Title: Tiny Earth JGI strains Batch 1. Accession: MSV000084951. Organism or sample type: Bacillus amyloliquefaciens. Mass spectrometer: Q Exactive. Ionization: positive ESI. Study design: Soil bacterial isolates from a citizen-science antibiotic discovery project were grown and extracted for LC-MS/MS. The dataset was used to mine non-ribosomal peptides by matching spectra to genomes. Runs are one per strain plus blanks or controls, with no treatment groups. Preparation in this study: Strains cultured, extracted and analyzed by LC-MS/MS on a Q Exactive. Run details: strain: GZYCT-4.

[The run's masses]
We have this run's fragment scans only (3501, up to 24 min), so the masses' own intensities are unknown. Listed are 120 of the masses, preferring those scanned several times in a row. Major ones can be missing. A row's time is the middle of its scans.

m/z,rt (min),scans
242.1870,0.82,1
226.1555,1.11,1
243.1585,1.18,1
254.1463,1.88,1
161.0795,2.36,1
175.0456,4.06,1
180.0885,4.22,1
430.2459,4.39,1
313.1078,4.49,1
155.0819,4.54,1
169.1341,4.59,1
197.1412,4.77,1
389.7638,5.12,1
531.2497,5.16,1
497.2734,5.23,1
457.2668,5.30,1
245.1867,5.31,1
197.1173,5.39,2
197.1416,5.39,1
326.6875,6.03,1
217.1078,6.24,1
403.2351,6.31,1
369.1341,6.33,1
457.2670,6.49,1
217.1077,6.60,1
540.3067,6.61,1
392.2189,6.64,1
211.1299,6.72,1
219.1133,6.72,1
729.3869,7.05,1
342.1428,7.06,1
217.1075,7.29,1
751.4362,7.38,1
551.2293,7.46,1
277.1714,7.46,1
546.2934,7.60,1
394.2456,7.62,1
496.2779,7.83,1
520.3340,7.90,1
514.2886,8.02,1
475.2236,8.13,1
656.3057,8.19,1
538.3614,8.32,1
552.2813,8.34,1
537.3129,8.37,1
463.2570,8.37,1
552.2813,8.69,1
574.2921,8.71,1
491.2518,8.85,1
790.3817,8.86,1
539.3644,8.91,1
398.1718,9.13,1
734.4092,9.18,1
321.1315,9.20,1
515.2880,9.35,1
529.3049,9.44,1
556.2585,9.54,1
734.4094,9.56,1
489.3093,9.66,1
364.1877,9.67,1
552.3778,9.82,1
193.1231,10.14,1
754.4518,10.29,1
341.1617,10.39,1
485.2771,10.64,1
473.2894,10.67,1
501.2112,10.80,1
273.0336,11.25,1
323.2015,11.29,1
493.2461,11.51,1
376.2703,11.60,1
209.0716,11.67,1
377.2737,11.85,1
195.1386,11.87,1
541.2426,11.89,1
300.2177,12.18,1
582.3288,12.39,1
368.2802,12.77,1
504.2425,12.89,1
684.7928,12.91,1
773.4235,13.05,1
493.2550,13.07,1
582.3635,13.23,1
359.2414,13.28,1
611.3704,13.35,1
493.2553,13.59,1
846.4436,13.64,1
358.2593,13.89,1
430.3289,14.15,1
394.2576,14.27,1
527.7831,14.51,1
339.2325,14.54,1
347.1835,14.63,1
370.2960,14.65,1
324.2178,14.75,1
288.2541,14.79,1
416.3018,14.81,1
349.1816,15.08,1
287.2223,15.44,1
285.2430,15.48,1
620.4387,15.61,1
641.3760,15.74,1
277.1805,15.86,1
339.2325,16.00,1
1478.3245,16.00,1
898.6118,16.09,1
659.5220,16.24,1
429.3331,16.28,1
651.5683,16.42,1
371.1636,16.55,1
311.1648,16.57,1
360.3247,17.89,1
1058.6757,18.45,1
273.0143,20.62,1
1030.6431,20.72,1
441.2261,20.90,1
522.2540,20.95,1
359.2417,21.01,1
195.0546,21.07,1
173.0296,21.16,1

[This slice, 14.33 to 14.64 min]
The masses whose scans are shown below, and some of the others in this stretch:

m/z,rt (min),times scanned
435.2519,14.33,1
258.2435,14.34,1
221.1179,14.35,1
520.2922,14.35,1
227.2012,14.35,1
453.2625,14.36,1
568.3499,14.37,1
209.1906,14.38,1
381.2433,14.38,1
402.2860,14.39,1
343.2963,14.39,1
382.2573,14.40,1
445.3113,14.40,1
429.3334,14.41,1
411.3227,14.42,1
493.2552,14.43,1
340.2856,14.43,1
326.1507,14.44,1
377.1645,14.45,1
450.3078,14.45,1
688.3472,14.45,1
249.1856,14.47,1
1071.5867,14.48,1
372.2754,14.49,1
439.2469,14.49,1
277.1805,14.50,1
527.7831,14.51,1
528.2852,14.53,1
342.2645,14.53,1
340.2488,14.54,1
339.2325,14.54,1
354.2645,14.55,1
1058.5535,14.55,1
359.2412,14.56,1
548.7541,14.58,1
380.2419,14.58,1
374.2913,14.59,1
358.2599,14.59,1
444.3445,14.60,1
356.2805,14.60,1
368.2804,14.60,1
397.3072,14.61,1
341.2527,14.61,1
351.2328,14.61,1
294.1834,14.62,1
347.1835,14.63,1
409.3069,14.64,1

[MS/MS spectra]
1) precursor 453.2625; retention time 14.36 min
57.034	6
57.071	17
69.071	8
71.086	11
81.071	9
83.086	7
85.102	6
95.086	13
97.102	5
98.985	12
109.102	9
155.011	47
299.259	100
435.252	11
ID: Tentative composition C21H42O8P+. (p = 0.70). Class: Glycerophospholipids.
Peaks:
- m/z 57.034 C3H5O+
- m/z 57.071 C4H9+
- m/z 69.071 C5H9+
- m/z 71.086 C5H11+
- m/z 81.071 C6H9+
- m/z 83.086 C6H11+
- m/z 85.102 C6H13+
- m/z 95.086 C7H11+
- m/z 97.102 C7H13+
- m/z 98.985 H4O4P+
- m/z 109.102 C8H13+
- m/z 155.011 C3H8O5P+
- m/z 299.259 C18H35O3+ loss of C3H7O5P
- m/z 435.252 C21H40O7P+ loss of H2O

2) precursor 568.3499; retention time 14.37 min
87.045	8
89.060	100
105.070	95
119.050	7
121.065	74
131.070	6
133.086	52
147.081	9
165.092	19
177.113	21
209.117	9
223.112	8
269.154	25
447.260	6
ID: Ion C30H50NO9+, likely [M+NH4]+ of C30H46O9; structure open. (p = 0.88).
Chance of each structure for C30H46O9 [M+NH4]+:
- CC(c1ccccc1)c1ccc(OCCOCCOCCOCCOCCOCCOCCOCCO)cc1 (in silico) 0.10
- not listed 0.90
Peaks:
- m/z 87.045 C4H7O2+
- m/z 89.060 C4H9O2+
- m/z 105.070 C8H9+
- m/z 119.050 C8H7O+
- m/z 121.065 C8H9O+
- m/z 131.070 C6H11O3+
- m/z 133.086 C6H13O3+
- m/z 147.081 C10H11O+
- m/z 165.092 C10H13O2+
- m/z 177.113 C8H17O4+
- m/z 209.117 C12H17O3+
- m/z 223.112 C16H15O+
- m/z 269.154 C18H21O2+
- m/z 447.260 C22H39O9+ loss of C8H11N

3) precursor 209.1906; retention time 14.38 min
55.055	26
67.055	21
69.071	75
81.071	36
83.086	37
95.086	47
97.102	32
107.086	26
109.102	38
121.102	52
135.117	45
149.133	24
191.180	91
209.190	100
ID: Ion formula C14H25O+; adduct and structure open. (p = 1.00). Class: Fatty Acyls.
Peaks:
- m/z 55.055 C4H7+ loss of C10H18O
- m/z 67.055 C5H7+ loss of C9H18O
- m/z 69.071 C5H9+ loss of C9H16O
- m/z 81.071 C6H9+ loss of C8H16O
- m/z 83.086 C6H11+ loss of C8H14O
- m/z 95.086 C7H11+ loss of C7H14O
- m/z 97.102 C7H13+ loss of C7H12O
- m/z 107.086 C8H11+ loss of C6H14O
- m/z 109.102 C8H13+ loss of C6H12O
- m/z 121.102 C9H13+ loss of C5H12O
- m/z 135.117 C10H15+ loss of C4H10O
- m/z 149.133 C11H17+ loss of C3H8O
- m/z 191.180 C14H23+ loss of H2O
- m/z 209.190 precursor

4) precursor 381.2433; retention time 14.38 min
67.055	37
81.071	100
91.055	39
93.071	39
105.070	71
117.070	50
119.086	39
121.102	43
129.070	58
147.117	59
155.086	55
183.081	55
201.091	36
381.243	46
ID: Ion formula C25H33O3+; adduct and structure open. (p = 1.00).
Peaks:
- m/z 67.055 C5H7+
- m/z 81.071 C6H9+
- m/z 91.055 C7H7+
- m/z 93.071 C7H9+
- m/z 105.070 C8H9+
- m/z 117.070 C9H9+
- m/z 119.086 C9H11+
- m/z 121.102 C9H13+
- m/z 129.070 C10H9+
- m/z 147.117 C11H15+
- m/z 155.086 C12H11+
- m/z 183.081 C13H11O+ loss of C12H22O2
- m/z 201.091 C13H13O2+ loss of C12H20O
- m/z 381.243 precursor

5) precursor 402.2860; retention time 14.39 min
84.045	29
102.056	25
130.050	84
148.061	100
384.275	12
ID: Ion C21H40NO6+, likely [M+H]+ of C21H39NO6; structure open. (p = 1.00). Class: Carboxylic acids and derivatives.
Chance of each structure for C21H39NO6 [M+H]+:
- 3-hydroxyhexadecanoyl glutamic acid, CCCCCCCCCCCCCC(O)CC(=O)NC(CCC(=O)O)C(=O)O (in silico) 0.11
- 2-(16-hydroxyhexadecanoylamino)pentanedioic acid, O=C(O)CCC(NC(=O)CCCCCCCCCCCCCCCO)C(=O)O 0.09
- not listed 0.80
Peaks:
- m/z 84.045 C4H6NO+
- m/z 102.056 C4H8NO2+
- m/z 130.050 C5H8NO3+
- m/z 148.061 C5H10NO4+
- m/z 384.275 C21H38NO5+ loss of H2O

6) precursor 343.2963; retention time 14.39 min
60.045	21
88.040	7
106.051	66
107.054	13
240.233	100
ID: Ion formula C19H39N2O3+; adduct and structure open. (p = 0.94). Class: Carboxylic acids and derivatives.
Peaks:
- m/z 60.045 C2H6NO+
- m/z 88.040 C3H6NO2+
- m/z 106.051 C3H8NO3+
- m/z 240.233 C15H30NO+ loss of C4H9NO2

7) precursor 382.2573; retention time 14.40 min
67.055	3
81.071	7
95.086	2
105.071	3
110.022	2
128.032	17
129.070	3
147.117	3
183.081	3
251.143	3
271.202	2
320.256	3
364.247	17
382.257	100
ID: Tentative composition C19H37NNaO5+. (p = 0.59).
Peaks:
- m/z 67.055 C5H7+
- m/z 81.071 C6H9+
- m/z 95.086 C7H11+
- m/z 105.071 C8H9+
- m/z 110.022 C3H5NNaO2+
- m/z 128.032 C3H7NNaO3+
- m/z 129.070 C10H9+
- m/z 147.117 C11H15+
- m/z 320.256 C18H35NNaO2+ loss of CH2O3
- m/z 364.247 C19H35NNaO4+ loss of H2O
- m/z 382.257 precursor

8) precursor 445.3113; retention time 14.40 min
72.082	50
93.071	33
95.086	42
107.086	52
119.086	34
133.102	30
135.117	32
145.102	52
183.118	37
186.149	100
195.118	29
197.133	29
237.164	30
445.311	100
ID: By mass alone: 145.102 C11H13+, 135.117 C10H15+, 133.102 C10H13+, 119.086 C9H11+, 107.086 C8H11+, 95.086 C7H11+, 93.071 C7H9+. No confident formula. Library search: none.

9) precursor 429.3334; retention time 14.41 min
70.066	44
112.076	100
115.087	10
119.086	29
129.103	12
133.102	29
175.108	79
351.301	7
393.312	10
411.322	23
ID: Ion C23H45N2O5+, likely [M+H]+ of C23H44N2O5; structure open. (p = 0.97). Class: Carboxylic acids and derivatives.
Chance of each structure for C23H44N2O5 [M+H]+:
- CCCCCCCCCCCCCC(O)CC(=O)NC(CCCNC(C)=O)C(=O)O (in silico) 0.10
- CCCCCCCCCCCCCC(O)CC(=O)NCCCC(NC(C)=O)C(=O)O (in silico) 0.05
- not listed 0.85
Peaks:
- m/z 70.066 C4H8N+
- m/z 112.076 C6H10NO+
- m/z 115.087 C5H11N2O+
- m/z 119.086 C9H11+
- m/z 129.103 C6H13N2O+
- m/z 133.102 C10H13+
- m/z 175.108 C7H15N2O3+
- m/z 351.301 C21H39N2O2+ loss of C2H6O3
- m/z 393.312 C23H41N2O3+ loss of 2 H2O
- m/z 411.322 C23H43N2O4+ loss of H2O

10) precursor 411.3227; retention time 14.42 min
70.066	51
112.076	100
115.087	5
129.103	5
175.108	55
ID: Elutes with scan 9, and together they fit one molecule, C23H44N2O5, as [M+H]+ there and [M+H-H2O]+ here. That would make the ion C23H43N2O4+.
Peaks:
- m/z 70.066 C4H8N+
- m/z 112.076 C6H10NO+
- m/z 115.087 C5H11N2O+
- m/z 129.103 C6H13N2O+
- m/z 175.108 C7H15N2O3+

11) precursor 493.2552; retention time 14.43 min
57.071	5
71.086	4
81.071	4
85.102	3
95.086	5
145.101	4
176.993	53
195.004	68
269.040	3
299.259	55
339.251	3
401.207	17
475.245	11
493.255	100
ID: Lipid LPG 15:0 (C21H43O9P, [M+Na]+); chains and positions are not fixed. (p = 0.92).
Peaks:
- m/z 57.071 C4H9+
- m/z 71.086 C5H11+
- m/z 81.071 C6H9+
- m/z 85.102 C6H13+
- m/z 95.086 C7H11+
- m/z 145.101 C11H13+
- m/z 176.993 C3H7NaO5P+
- m/z 195.004 C3H9NaO6P+
- m/z 269.040 C6H15NaO8P+
- m/z 299.259 C18H35O3+ loss of C3H8NaO6P
- m/z 339.251 C18H36NaO4+ loss of C3H7O5P
- m/z 401.207 C18H35NaO6P+ loss of C3H8O3
- m/z 475.245 C21H41NaO8P+ loss of H2O
- m/z 493.255 precursor

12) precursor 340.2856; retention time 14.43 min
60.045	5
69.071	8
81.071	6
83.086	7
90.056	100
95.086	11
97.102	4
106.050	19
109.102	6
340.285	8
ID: Tentatively the lipid FA 17:1 amide of alanine (C20H37NO3, [M+H]+). (p = 0.68).
Peaks:
- m/z 60.045 C2H6NO+
- m/z 69.071 C5H9+
- m/z 81.071 C6H9+
- m/z 83.086 C6H11+
- m/z 90.056 C3H8NO2+
- m/z 95.086 C7H11+
- m/z 97.102 C7H13+
- m/z 106.050 C3H8NO3+
- m/z 109.102 C8H13+
- m/z 340.285 precursor

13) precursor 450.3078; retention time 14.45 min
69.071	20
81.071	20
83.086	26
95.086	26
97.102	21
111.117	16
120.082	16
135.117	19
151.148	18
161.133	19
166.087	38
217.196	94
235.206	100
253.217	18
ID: Ion formula C22H44NO8+; adduct and structure open. (p = 0.94).
Peaks:
- m/z 69.071 C5H9+
- m/z 81.071 C6H9+
- m/z 83.086 C6H11+
- m/z 95.086 C7H11+
- m/z 97.102 C7H13+
- m/z 111.117 C8H15+
- m/z 135.117 C10H15+
- m/z 151.148 C11H19+
- m/z 161.133 C12H17+
- m/z 166.087 C9H12NO2+
- m/z 217.196 C16H25+
- m/z 235.206 C16H27O+
- m/z 253.217 C16H29O2+ loss of C6H15NO6

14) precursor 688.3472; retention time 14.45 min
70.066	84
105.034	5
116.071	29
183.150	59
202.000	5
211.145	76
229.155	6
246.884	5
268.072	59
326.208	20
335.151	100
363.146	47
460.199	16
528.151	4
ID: Tentative composition C36H46N7O7+. (p = 0.50).
Peaks:
- m/z 70.066 C4H8N+
- m/z 105.034 C7H5O+
- m/z 116.071 C5H10NO2+
- m/z 183.150 C10H19N2O+
- m/z 202.000 C6H4NO7+
- m/z 211.145 C11H19N2O2+
- m/z 229.155 C11H21N2O3+
- m/z 268.072 C14H10N3O3+
- m/z 326.208 C16H28N3O4+
- m/z 460.199 C25H26N5O4+

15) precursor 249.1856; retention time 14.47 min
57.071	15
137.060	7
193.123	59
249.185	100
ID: Likely 3',5'-Bis(tert-butyl)-4'-hydroxyacetophenone, CC(=O)c1cc(C(C)(C)C)c(O)c(C(C)(C)C)c1 (C16H24O2, [M+H]+). (p = 0.76).
Chance of each structure for C16H24O2 [M+H]+:
- 3',5'-Bis(tert-butyl)-4'-hydroxyacetophenone, CC(=O)c1cc(C(C)(C)C)c(O)c(C(C)(C)C)c1 0.76
- 1-(3,5-ditert-butyl-2-hydroxyphenyl)ethanone, CC(=O)c1cc(C(C)(C)C)cc(C(C)(C)C)c1O 0.03
- 7-tert-butyl-2,2,8-trimethyl-3,4-dihydrochromen-6-ol, Cc1c2c(cc(O)c1C(C)(C)C)CCC(C)(C)O2 0.03
- not listed 0.18
Peaks:
- m/z 57.071 C4H9+ from *C(C)(C)C
- m/z 137.060 C8H9O2+ loss of C8H16
- m/z 193.123 C12H17O2+ from *c1cc(C(C)=O)cc(C(C)(C)C)c1O
- m/z 249.185 precursor

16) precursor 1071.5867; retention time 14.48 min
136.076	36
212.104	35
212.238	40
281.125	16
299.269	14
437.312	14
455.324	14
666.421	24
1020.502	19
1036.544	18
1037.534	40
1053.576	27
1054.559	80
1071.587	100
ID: Ion C50H79N12O14+, likely [M+H]+ of C50H78N12O14; structure open. (p = 0.93).
Chance of each structure for C50H78N12O14 [M+H]+:
- Iturin A6, CC(C)CCCCCCCCCCC1CC(O)=NC(CC(N)=O)C(O)=NC(Cc2ccc(O)cc2)C(O)=NC(CC(N)=O)C(O)=NC(CCC(N)=O)C(=O)N2CCCC2C(O)=NC(CC(N)=O)C(O)=NC(CO)C(O)=N1 0.12
- CCC(C)CCCCCCCCCC1CC(=O)NC(CC(N)=O)C(=O)NC(Cc2ccc(O)cc2)C(=O)NC(CC(N)=O)C(=O)NC(CCC(N)=O)C(=O)N2CCCC2C(=O)NC(CO)C(=O)NC(CC(N)=O)C(=O)N1 0.03
- not listed 0.85
Peaks:
- m/z 136.076 C8H10NO+
- m/z 212.104 C9H14N3O3+
- m/z 212.238 C14H30N+
- m/z 1053.576 C50H77N12O13+ loss of H2O
- m/z 1054.559 C50H76N11O14+ loss of NH3
- m/z 1071.587 precursor

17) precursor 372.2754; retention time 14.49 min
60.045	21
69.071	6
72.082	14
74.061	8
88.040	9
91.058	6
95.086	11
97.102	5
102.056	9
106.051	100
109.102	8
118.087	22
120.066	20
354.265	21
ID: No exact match. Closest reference: FA 14:1 amide of threonine ([M+H]+ 328.2482), shifted by +44.0262 (+C2H4O). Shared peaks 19, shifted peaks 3. So [M+H]+ of C20H37NO5. Treat the relationship as a lead only.
Peaks:
- m/z 60.045 C2H6NO+
- m/z 69.071 C5H9+
- m/z 74.061 C3H8NO+
- m/z 88.040 C3H6NO2+
- m/z 95.086 C7H11+
- m/z 97.102 C7H13+
- m/z 102.056 C4H8NO2+
- m/z 106.051 C3H8NO3+
- m/z 109.102 C8H13+
- m/z 118.087 C5H12NO2+
- m/z 120.066 C4H10NO3+
- m/z 354.265 C20H36NO4+ loss of H2O

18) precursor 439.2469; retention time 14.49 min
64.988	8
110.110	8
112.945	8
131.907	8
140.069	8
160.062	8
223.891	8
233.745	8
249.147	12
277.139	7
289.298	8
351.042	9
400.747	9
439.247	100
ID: Tentative composition C25H36NaO5+. This ion alone may not settle the call.

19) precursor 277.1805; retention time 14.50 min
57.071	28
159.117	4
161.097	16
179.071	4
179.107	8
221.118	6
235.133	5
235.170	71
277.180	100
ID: Ion C17H25O3+, likely [M+H]+ of C17H24O3; structure open. (p = 0.79).
Chance of each structure for C17H24O3 [M+H]+:
- (2,6-ditert-butyl-4-formylphenyl) acetate, CC(=O)Oc1c(C(C)(C)C)cc(C=O)cc1C(C)(C)C 0.34
- (2,4-ditert-butyl-6-formylphenyl) acetate, CC(=O)Oc1c(C=O)cc(C(C)(C)C)cc1C(C)(C)C 0.05
- (3,6-ditert-butyl-2-formylphenyl) acetate, CC(=O)Oc1c(C(C)(C)C)ccc(C(C)(C)C)c1C=O 0.03
- CC(=O)OC=C1C=C(C(C)(C)C)C(=O)C(C(C)(C)C)=C1 0.03
- not listed 0.55
Peaks:
- m/z 57.071 C4H9+
- m/z 159.117 C12H15+ loss of C5H10O3
- m/z 161.097 C11H13O+ loss of C6H12O2
- m/z 179.071 C10H11O3+ loss of C7H14
- m/z 179.107 C11H15O2+ loss of C6H10O
- m/z 221.118 C13H17O3+ loss of C4H8
- m/z 235.133 C14H19O3+ loss of C3H6
- m/z 235.170 C15H23O2+ loss of C2H2O
- m/z 277.180 precursor

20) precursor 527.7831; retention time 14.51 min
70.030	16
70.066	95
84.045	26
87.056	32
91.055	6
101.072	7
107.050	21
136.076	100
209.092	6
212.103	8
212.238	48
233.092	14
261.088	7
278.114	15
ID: By mass alone: 136.076 C8H10NO+, 107.050 C7H7O+, 101.072 C4H9N2O+, 91.055 C7H7+, 87.056 C3H7N2O+, 84.045 C4H6NO+. Possible markers: 136.076 (tyrosine immonium), 84.045 (glutamate or glutamine fragment). No confident formula. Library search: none.

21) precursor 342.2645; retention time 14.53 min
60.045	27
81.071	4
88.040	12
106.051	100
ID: Ion formula C19H36NO4+; adduct and structure open. (p = 1.00). Class: Carboxylic acids and derivatives.
Peaks:
- m/z 60.045 C2H6NO+
- m/z 81.071 C6H9+
- m/z 88.040 C3H6NO2+
- m/z 106.051 C3H8NO3+

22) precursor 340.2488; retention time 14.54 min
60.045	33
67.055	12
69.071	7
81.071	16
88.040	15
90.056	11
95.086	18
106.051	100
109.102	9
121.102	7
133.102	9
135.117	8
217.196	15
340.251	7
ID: Ion C19H34NO4+, likely [M+H]+ of C19H33NO4; structure open. (p = 0.79). Class: Carboxylic acids and derivatives.
Peaks:
- m/z 60.045 C2H6NO+
- m/z 67.055 C5H7+
- m/z 69.071 C5H9+
- m/z 81.071 C6H9+
- m/z 88.040 C3H6NO2+
- m/z 90.056 C3H8NO2+
- m/z 95.086 C7H11+
- m/z 106.051 C3H8NO3+
- m/z 109.102 C8H13+
- m/z 121.102 C9H13+
- m/z 133.102 C10H13+
- m/z 135.117 C10H15+
- m/z 217.196 C16H25+ loss of C3H9NO4
- m/z 340.251 precursor

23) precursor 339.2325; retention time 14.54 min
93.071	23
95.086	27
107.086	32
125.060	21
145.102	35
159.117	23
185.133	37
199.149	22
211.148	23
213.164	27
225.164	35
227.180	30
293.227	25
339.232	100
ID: Ion formula C23H31O2+; adduct and structure open. (p = 0.98).
Peaks:
- m/z 93.071 C7H9+
- m/z 95.086 C7H11+
- m/z 107.086 C8H11+
- m/z 125.060 C7H9O2+
- m/z 145.102 C11H13+ loss of C12H18O2
- m/z 159.117 C12H15+ loss of C11H16O2
- m/z 185.133 C14H17+ loss of C9H14O2
- m/z 199.149 C15H19+ loss of C8H12O2
- m/z 211.148 C16H19+ loss of C7H12O2
- m/z 213.164 C16H21+ loss of C7H10O2
- m/z 225.164 C17H21+ loss of C6H10O2
- m/z 227.180 C17H23+ loss of C6H8O2
- m/z 293.227 C22H29+ loss of CH2O2
- m/z 339.232 precursor

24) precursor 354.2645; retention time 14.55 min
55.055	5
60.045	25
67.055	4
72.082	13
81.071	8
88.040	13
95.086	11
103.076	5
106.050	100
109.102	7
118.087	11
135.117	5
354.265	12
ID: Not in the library, but it fragments like FA 15:1 amide of serine offset by +26.0157 = +C2H2. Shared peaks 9, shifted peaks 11. That gives C20H35NO4 ([M+H]+). Reads as C2H2 more (two carbons and a double bond). Treat the relationship as a lead only.
Peaks:
- m/z 55.055 C4H7+
- m/z 60.045 C2H6NO+
- m/z 67.055 C5H7+
- m/z 81.071 C6H9+
- m/z 88.040 C3H6NO2+
- m/z 95.086 C7H11+
- m/z 106.050 C3H8NO3+
- m/z 109.102 C8H13+
- m/z 135.117 C10H15+
- m/z 354.265 precursor

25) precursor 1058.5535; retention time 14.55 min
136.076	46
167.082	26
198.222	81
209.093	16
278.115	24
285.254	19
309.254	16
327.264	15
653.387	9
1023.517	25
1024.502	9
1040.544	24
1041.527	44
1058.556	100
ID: Ion C49H76N11O15+, likely [M+H]+ of C49H75N11O15; structure open. (p = 0.94).
Chance of each structure for C49H75N11O15 [M+H]+:
- CCC(C)CCCCCCCCC1CC(=O)NC(CC(=O)O)C(=O)NC(Cc2ccc(O)cc2)C(=O)NC(CC(N)=O)C(=O)NC(CCC(N)=O)C(=O)N2CCCC2C(=O)NC(CC(N)=O)C(=O)NC(CO)C(=O)N1 0.14
- CC(C)CCCCCCCCCC1CC(=O)NC(CC(=O)O)C(=O)NC(Cc2ccc(O)cc2)C(=O)NC(CC(N)=O)C(=O)NC(CCC(N)=O)C(=O)N2CCCC2C(=O)NC(CC(N)=O)C(=O)NC(CO)C(=O)N1 (in silico) 0.05
- not listed 0.81
Peaks:
- m/z 136.076 C8H10NO+
- m/z 167.082 C8H11N2O2+
- m/z 198.222 C13H28N+
- m/z 209.093 C10H13N2O3+
- m/z 278.115 C13H16N3O4+
- m/z 309.254 C18H33N2O2+
- m/z 1023.517 C49H71N10O14+ loss of H2O + NH3
- m/z 1040.544 C49H74N11O14+ loss of H2O
- m/z 1041.527 C49H73N10O15+ loss of NH3
- m/z 1058.556 precursor

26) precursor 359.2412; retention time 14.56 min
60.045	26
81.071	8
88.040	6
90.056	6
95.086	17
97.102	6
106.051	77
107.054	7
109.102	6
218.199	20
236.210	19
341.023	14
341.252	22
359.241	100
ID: By mass alone: 109.102 C8H13+, 106.051 C3H8NO3+, 97.102 C7H13+, 95.086 C7H11+, 90.056 C3H8NO2+, 88.040 C3H6NO2+. No confident formula. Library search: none.

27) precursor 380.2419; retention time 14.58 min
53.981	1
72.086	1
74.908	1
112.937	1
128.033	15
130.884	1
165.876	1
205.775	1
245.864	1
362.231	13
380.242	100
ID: Tentative composition C19H35NNaO5+. (p = 0.74).
Peaks:
- m/z 128.033 C3H7NNaO3+
- m/z 362.231 C19H33NNaO4+ loss of H2O
- m/z 380.242 precursor

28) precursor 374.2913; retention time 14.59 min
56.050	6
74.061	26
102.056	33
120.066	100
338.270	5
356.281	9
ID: Ion C20H40NO5+, likely [M+H]+ of C20H39NO5; structure open. (p = 0.99). Class: Carboxylic acids and derivatives.
Chance of each structure for C20H39NO5 [M+H]+:
- CC(O)C(NC(=O)CCCCCCCCCCCCCCCO)C(=O)O (in silico) 0.05
- CCCCCCC(O)CCCCCCCCC(=O)NC(C(=O)O)C(C)O (in silico) 0.05
- CCCCCCCCCCCCCCC(O)C(=O)NC(C(=O)O)C(C)O (in silico) 0.03
- not listed 0.87
Peaks:
- m/z 56.050 C3H6N+
- m/z 74.061 C3H8NO+
- m/z 102.056 C4H8NO2+
- m/z 120.066 C4H10NO3+
- m/z 338.270 C20H36NO3+ loss of 2 H2O
- m/z 356.281 C20H38NO4+ loss of H2O

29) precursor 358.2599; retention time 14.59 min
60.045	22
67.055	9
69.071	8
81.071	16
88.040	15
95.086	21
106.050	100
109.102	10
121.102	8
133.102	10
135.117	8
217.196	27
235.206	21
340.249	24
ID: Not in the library, but it fragments like 3-hydroxyundecanoyl serine (CCCCCCCCC(O)CC(=O)NC(CO)C(=O)O) offset by +68.0626 = +C5H8. (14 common, 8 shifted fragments) Formula C19H35NO5, [M+H]+. Treat the relationship as a lead only.
Peaks:
- m/z 60.045 C2H6NO+
- m/z 67.055 C5H7+
- m/z 69.071 C5H9+
- m/z 81.071 C6H9+
- m/z 88.040 C3H6NO2+
- m/z 95.086 C7H11+
- m/z 106.050 C3H8NO3+
- m/z 109.102 C8H13+
- m/z 121.102 C9H13+
- m/z 135.117 C10H15+
- m/z 217.196 C16H25+
- m/z 235.206 C16H27O+ loss of C3H9NO4
- m/z 340.249 C19H34NO4+ loss of H2O

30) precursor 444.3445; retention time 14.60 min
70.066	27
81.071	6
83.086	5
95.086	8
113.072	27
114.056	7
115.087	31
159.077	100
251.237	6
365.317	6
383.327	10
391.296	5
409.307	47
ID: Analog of 3-hydroxyhexadecanoyl citrulline (CCCCCCCCCCCCCC(O)CC(=O)NC(CCCNC(N)=O)C(=O)O); mass difference +14.0157, +CH2. (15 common, 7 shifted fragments) Ion C23H46N3O5+, neutral C23H45N3O5. Probably one more CH2 (methylated form or homolog); the site is not known. The link is tentative.
Peaks:
- m/z 70.066 C4H8N+
- m/z 81.071 C6H9+
- m/z 83.086 C6H11+
- m/z 95.086 C7H11+
- m/z 113.072 C5H9N2O+
- m/z 114.056 C5H8NO2+
- m/z 115.087 C5H11N2O+
- m/z 159.077 C6H11N2O3+
- m/z 251.237 C17H31O+ loss of C6H15N3O4
- m/z 365.317 C22H41N2O2+ loss of CH5NO3
- m/z 383.327 C22H43N2O3+ loss of CH3NO2
- m/z 409.307 C23H41N2O4+ loss of H2O + NH3

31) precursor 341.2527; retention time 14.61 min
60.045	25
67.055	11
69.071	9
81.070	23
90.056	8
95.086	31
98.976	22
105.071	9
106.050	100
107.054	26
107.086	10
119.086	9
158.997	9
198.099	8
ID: Ion C19H34NO4+, likely [M+H]+ of C19H33NO4; structure open. (p = 0.75) Class: Carboxylic acids and derivatives. The selected precursor is its M+1 isotope peak.

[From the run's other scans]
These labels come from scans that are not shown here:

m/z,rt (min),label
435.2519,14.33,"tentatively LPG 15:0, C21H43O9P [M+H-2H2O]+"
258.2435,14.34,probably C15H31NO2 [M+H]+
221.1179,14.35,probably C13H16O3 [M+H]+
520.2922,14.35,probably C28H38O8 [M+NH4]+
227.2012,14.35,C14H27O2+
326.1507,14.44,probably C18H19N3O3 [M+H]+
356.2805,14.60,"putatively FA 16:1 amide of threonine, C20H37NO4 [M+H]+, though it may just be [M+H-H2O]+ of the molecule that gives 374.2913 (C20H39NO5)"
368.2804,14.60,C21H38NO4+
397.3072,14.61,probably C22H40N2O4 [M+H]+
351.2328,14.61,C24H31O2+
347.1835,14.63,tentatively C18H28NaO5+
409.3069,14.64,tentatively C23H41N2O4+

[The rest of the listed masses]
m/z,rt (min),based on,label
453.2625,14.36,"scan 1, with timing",probably [M+H-H2O]+ of the molecule that gives 435.2519 (tentatively LPG 15:0)
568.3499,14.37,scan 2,probably C30H46O9 [M+NH4]+
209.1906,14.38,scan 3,C14H25O+
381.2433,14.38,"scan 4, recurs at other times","C25H33O3+ (perhaps background, or a peak's tail)"
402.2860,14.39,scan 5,probably C21H39NO6 [M+H]+
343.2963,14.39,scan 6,C19H39N2O3+
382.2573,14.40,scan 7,tentatively C19H37NNaO5+
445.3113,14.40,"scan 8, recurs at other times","not assigned (perhaps background, or a peak's tail)"
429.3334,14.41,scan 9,probably C23H44N2O5 [M+H]+
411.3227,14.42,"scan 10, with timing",probably [M+H-H2O]+ of the molecule that gives 429.3334 (C23H44N2O5)
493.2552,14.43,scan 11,"LPG 15:0, C21H43O9P [M+Na]+"
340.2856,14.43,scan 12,"tentatively FA 17:1 amide of alanine, C20H37NO3 [M+H]+"
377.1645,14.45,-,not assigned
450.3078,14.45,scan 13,C22H44NO8+
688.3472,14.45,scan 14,tentatively C36H46N7O7+
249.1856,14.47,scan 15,"likely 3',5'-Bis(tert-butyl)-4'-hydroxyacetophenone, C16H24O2 [M+H]+, usually a lab contaminant"
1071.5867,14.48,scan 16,probably C50H78N12O14 [M+H]+
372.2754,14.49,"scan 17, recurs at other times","probably C20H37NO5 [M+H]+ (perhaps background, or a peak's tail)"
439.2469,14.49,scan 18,tentatively C25H36NaO5+
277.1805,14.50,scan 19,probably C17H24O3 [M+H]+
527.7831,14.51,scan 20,not assigned
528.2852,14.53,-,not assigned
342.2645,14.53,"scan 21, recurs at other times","C19H36NO4+ (perhaps background, or a peak's tail)"
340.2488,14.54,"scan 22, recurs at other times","probably C19H33NO4 [M+H]+ (perhaps background, or a peak's tail)"
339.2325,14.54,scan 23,C23H31O2+
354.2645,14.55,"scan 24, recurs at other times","probably C20H35NO4 [M+H]+ (perhaps background, or a peak's tail)"
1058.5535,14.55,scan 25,probably C49H75N11O15 [M+H]+
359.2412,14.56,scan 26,not assigned
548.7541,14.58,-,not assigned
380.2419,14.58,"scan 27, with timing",probably [M+Na]+ of the molecule that gives 358.2599 (C19H35NO5)
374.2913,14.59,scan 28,probably C20H39NO5 [M+H]+
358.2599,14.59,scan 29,probably C19H35NO5 [M+H]+
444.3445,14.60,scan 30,C23H46N3O5+
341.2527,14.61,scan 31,perhaps an isotope peak of C19H34NO4+
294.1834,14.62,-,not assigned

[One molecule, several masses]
- At 14.33 min, 2 masses probably come from one molecule, tentatively LPG 15:0 (C21H43O9P): 435.2519 [M+H-2H2O]+ and 453.2625 [M+H-H2O]+.
- At 14.41 min, 2 masses probably come from one molecule, C23H44N2O5: 429.3334 [M+H]+ and 411.3227 [M+H-H2O]+.
- At 14.59 min, 2 masses probably come from one molecule, C19H35NO5: 358.2599 [M+H]+ and 380.2419 [M+Na]+.